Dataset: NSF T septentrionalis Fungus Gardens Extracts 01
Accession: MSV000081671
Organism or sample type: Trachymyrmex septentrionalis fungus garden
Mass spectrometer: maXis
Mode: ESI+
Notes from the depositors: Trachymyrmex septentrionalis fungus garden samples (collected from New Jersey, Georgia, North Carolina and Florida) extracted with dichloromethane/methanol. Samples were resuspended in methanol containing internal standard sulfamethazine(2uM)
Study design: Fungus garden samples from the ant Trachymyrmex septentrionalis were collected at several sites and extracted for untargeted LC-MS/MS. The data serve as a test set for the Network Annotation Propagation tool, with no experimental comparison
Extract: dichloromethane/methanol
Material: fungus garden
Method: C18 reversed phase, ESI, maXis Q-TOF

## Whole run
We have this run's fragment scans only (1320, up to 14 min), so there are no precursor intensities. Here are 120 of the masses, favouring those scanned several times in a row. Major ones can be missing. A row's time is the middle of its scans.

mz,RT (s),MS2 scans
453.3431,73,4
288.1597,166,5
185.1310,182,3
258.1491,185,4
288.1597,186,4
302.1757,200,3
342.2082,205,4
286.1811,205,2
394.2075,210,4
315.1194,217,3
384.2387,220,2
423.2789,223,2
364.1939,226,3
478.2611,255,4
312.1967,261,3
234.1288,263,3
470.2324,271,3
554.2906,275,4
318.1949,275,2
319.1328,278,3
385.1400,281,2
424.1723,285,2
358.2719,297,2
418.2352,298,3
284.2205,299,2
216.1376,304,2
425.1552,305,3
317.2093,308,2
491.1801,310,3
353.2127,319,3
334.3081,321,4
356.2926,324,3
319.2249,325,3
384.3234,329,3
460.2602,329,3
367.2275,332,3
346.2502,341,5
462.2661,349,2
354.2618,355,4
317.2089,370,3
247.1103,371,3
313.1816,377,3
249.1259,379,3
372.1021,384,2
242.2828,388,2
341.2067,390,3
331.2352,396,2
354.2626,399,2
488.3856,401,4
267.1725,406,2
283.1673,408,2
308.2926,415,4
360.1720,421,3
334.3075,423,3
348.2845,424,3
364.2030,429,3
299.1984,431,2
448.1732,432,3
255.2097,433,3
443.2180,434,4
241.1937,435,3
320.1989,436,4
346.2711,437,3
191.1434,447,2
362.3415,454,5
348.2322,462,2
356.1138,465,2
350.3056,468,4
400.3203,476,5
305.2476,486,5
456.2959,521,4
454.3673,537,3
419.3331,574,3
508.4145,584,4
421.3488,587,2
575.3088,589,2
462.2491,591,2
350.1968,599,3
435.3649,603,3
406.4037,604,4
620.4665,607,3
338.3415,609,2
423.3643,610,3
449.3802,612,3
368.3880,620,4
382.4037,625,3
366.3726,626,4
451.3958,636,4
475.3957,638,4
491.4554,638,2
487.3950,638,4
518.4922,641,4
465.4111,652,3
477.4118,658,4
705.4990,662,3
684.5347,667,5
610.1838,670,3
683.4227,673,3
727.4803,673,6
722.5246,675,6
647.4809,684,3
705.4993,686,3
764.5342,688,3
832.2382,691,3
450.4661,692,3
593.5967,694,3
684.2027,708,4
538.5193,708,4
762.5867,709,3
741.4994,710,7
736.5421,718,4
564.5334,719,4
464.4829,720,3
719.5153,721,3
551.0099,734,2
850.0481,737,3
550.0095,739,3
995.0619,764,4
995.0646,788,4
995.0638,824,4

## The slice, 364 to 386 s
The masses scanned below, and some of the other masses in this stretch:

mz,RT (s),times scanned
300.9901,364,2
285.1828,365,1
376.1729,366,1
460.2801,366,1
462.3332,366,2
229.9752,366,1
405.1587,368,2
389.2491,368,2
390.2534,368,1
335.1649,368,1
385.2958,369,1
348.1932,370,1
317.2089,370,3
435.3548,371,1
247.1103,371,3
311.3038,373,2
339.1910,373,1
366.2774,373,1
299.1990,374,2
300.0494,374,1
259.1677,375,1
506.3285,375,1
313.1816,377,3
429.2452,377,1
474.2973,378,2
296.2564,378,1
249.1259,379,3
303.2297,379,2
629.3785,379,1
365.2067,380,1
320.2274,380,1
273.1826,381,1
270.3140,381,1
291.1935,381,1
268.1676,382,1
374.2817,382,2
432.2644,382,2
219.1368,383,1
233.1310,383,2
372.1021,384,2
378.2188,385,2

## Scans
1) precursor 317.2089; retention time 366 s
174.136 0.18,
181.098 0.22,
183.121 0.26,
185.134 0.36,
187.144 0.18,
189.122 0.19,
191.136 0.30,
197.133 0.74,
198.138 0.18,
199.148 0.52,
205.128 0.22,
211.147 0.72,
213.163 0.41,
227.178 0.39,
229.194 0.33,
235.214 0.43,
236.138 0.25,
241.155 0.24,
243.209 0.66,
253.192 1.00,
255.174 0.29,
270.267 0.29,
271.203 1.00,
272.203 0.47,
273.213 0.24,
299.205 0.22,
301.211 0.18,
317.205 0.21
Tentative composition C18H30NaO3+.

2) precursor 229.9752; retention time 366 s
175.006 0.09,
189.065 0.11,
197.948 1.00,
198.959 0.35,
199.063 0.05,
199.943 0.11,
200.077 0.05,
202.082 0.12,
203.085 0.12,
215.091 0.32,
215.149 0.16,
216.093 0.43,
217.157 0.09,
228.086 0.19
Reads as inorganic or metal-containing ion. This scan alone may not settle the call. Confidence 0.77.

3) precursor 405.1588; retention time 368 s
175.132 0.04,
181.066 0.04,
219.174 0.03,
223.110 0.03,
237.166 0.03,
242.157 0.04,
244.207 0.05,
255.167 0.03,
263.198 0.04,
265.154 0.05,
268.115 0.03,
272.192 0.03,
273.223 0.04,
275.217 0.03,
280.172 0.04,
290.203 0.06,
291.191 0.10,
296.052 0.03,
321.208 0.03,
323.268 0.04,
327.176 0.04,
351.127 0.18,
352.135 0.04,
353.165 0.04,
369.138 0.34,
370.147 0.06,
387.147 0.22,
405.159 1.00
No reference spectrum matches. Formula candidates: C19H25N4O4S+ 0.46. Precursor loses H2O to 387.147, 2 H2O to 369.138, 3 H2O to 351.127.

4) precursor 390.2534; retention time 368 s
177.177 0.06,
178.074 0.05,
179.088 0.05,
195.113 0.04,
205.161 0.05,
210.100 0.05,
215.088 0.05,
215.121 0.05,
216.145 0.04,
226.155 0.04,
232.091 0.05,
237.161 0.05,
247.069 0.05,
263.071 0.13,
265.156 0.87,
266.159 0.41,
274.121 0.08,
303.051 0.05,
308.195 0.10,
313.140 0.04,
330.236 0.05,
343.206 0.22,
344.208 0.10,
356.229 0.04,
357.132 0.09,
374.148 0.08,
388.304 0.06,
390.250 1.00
Tentative composition C25H32N3O+.

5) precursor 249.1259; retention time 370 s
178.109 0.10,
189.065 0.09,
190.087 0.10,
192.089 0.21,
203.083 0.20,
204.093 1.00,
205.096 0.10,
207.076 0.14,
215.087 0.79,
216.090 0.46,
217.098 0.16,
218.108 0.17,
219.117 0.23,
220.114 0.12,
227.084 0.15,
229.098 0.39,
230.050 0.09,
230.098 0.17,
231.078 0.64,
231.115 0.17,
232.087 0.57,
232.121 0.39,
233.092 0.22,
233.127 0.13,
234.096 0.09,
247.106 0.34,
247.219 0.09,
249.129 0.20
Tentative composition C18H17O+. This ion alone may not settle the call. Some main peaks are unassigned, so the spectrum may be mixed.

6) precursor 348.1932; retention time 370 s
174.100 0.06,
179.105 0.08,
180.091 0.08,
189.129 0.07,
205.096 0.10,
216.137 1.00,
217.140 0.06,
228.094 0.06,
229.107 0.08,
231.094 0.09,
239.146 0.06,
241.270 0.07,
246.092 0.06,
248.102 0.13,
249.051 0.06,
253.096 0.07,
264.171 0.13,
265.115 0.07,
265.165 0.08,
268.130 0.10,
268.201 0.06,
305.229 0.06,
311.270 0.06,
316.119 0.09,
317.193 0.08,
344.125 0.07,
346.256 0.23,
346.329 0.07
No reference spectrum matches. Formula candidates: C16H31NO5P+ 0.14.

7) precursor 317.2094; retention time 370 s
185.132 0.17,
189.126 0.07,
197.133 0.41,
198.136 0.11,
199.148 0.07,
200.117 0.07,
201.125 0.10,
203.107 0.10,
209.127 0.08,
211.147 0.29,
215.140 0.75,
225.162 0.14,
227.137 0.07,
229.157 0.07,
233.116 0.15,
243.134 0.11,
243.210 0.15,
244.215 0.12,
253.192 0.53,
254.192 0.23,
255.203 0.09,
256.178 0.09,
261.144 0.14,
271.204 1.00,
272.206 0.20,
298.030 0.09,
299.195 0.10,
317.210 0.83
Ion formula C20H29O3+; adduct and structure open. This scan alone may not settle the call.

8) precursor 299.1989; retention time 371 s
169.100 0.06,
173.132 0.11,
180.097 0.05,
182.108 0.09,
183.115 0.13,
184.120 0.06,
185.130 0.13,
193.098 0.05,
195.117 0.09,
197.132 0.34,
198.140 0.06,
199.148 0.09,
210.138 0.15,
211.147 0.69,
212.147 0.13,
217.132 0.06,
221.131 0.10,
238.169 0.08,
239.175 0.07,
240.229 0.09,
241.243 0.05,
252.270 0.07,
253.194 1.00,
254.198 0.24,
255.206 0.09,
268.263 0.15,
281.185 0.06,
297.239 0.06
Ion formula C20H27O2+; adduct and structure open. This scan alone may not settle the call.

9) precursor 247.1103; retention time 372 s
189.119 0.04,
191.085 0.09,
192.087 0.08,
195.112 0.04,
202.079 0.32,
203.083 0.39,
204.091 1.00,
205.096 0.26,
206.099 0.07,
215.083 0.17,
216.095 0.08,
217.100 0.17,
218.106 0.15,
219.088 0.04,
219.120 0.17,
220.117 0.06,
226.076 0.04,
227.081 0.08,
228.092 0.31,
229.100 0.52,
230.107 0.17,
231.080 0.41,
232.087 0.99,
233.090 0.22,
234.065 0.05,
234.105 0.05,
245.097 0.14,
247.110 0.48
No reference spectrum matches. Formula: undetermined. Precursor loses H2O to 229.100, CH2O to 217.100, CH4O to 215.083.

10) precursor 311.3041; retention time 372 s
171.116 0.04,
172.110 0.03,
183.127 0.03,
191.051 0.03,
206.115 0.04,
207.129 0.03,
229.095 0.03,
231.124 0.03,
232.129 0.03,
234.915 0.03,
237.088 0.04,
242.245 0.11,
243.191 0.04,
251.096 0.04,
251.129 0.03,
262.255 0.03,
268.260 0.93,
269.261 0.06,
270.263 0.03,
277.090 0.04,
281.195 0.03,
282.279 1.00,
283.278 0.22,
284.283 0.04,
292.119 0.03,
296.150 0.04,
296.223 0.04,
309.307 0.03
Tentative composition C19H39N2O+. This ion alone may not settle the call. Some main peaks are unassigned, so the spectrum may be mixed.

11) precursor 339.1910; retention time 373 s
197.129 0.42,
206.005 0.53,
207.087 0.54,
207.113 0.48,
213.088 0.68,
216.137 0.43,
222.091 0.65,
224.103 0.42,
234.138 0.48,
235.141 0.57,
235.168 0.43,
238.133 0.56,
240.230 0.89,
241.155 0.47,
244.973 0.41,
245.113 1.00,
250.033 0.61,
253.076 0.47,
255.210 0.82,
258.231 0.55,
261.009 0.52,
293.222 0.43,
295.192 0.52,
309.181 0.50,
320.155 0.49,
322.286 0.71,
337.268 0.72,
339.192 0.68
Tentative composition C20H28NaO3+. This ion alone may not settle the call.

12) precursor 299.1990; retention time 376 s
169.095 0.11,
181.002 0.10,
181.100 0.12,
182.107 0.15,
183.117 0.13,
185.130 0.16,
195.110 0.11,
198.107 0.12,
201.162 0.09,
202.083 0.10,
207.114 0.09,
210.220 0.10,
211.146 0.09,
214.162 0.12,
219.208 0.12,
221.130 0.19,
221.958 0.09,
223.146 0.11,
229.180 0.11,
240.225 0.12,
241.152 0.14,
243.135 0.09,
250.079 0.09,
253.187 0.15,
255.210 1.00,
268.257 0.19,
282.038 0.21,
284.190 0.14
Tentative composition C20H27O2+. This scan alone may not settle the call. Some main peaks are unassigned, so the spectrum may be mixed.

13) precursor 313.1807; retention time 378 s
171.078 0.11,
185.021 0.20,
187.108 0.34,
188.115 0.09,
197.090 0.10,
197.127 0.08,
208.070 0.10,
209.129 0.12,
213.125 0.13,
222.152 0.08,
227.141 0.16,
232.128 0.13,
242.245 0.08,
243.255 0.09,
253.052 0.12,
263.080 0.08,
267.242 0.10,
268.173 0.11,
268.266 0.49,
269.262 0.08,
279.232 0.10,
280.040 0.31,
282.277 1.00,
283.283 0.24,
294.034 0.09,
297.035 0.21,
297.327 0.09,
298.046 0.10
Tentative composition C20H25O3+. This scan alone may not settle the call. Some main peaks are unassigned, so the spectrum may be mixed.

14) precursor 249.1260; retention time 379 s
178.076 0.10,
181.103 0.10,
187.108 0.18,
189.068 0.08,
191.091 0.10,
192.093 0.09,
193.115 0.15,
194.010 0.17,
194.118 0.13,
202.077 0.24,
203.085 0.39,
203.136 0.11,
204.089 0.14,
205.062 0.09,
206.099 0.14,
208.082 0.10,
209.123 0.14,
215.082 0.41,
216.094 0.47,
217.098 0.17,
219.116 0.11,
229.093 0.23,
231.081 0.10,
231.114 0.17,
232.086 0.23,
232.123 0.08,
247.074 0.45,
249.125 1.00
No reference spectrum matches. Formula: undetermined. Precursor loses CH2O to 219.116, C2H6O to 203.085.

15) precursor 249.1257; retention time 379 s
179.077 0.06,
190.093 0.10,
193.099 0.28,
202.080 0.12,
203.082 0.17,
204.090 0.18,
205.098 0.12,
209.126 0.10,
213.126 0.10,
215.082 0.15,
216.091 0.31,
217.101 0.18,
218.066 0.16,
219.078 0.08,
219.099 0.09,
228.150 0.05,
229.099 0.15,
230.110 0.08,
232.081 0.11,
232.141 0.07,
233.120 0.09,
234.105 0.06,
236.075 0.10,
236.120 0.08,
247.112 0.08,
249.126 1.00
Tentative composition C18H17O+. This ion alone may not settle the call.

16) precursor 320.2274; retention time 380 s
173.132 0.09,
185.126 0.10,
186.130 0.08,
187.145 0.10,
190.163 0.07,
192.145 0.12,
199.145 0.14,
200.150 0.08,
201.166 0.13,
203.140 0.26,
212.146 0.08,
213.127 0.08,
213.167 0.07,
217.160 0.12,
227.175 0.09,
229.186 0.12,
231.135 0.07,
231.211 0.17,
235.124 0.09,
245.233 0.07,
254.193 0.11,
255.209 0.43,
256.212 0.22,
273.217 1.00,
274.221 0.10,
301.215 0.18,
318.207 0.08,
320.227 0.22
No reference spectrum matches. Formula: undetermined. Precursor loses CH2O2 + H2O to 256.212.

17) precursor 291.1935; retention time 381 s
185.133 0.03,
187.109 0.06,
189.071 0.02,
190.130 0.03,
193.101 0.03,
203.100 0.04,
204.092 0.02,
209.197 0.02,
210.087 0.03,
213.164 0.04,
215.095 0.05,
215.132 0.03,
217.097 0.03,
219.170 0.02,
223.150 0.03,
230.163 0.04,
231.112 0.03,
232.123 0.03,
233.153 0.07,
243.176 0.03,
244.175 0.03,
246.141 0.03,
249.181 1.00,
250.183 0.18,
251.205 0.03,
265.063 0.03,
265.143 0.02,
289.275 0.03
Tentative composition C18H27O3+. This scan alone may not settle the call. Some main peaks are unassigned, so the spectrum may be mixed.

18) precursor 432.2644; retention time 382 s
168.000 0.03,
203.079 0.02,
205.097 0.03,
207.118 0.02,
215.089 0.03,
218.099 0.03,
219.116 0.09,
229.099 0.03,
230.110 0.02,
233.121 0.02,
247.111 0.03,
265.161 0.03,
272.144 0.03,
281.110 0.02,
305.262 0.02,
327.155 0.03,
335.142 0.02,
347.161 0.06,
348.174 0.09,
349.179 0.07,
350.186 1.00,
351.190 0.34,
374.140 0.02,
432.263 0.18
Tentative composition C27H34N3O2+. Confidence 0.80.
Peaks:
- 432.263 C27H34N3O2+ (precursor)
- 350.186 C21H24N3O2+
- 219.116 C17H15+

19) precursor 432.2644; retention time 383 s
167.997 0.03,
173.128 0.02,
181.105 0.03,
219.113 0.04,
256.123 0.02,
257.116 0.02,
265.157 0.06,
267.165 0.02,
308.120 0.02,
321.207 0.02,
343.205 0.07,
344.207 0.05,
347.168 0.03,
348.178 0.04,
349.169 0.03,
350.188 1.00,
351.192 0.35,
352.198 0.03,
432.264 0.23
Tentative composition C27H34N3O2+. Confidence 0.81.
Peaks:
- 432.264 C27H34N3O2+ (precursor)
- 350.188 C21H24N3O2+
- 343.205 C25H27O+
- 219.113 C12H15N2O2+

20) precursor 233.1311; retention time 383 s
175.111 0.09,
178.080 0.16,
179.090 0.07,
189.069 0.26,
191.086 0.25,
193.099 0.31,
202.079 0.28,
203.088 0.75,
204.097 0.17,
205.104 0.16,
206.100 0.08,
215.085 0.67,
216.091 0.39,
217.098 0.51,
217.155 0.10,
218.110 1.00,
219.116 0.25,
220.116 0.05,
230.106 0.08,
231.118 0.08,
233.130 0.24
Tentative composition C18H17+. This scan alone may not settle the call. Some main peaks are unassigned, so the spectrum may be mixed.

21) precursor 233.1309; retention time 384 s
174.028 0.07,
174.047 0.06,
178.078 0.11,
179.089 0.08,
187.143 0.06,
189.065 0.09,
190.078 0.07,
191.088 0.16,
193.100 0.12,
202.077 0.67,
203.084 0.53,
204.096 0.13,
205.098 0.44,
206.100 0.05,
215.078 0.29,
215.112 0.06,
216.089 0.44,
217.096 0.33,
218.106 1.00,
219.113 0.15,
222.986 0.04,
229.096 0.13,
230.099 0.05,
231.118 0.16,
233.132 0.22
Tentative composition C18H17+. This spectrum alone may not be enough to confirm it. Some main peaks are unassigned, so the spectrum may be mixed.

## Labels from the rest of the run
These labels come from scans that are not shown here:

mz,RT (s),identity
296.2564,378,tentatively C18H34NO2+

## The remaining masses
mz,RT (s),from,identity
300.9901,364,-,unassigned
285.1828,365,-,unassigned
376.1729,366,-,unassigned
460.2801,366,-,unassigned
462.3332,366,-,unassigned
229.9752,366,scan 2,probably an inorganic or metal-containing ion
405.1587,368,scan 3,unassigned
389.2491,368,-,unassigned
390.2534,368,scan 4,tentatively C25H32N3O+
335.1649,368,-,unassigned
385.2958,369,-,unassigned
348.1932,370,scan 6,unassigned
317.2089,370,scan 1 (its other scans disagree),tentatively C18H30NaO3+
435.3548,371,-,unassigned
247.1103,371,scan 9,unassigned
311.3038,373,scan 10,tentatively C19H39N2O+ (the spectrum may be mixed)
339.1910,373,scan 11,tentatively C20H28NaO3+
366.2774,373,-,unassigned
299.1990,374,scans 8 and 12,probably C20H27O2+
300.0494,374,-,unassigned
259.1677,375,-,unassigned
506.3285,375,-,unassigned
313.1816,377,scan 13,tentatively C20H25O3+ (the spectrum may be mixed)
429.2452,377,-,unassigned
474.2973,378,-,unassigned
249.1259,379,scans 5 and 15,tentatively C18H17O+ (the spectrum may be mixed)
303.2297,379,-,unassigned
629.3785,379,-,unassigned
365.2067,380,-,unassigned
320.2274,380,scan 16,unassigned
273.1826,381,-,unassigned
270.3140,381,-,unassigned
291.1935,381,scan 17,tentatively C18H27O3+ (the spectrum may be mixed)
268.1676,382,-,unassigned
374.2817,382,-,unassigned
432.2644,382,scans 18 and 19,tentatively C27H34N3O2+
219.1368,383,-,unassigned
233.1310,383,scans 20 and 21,tentatively C18H17+ (the spectrum may be mixed)
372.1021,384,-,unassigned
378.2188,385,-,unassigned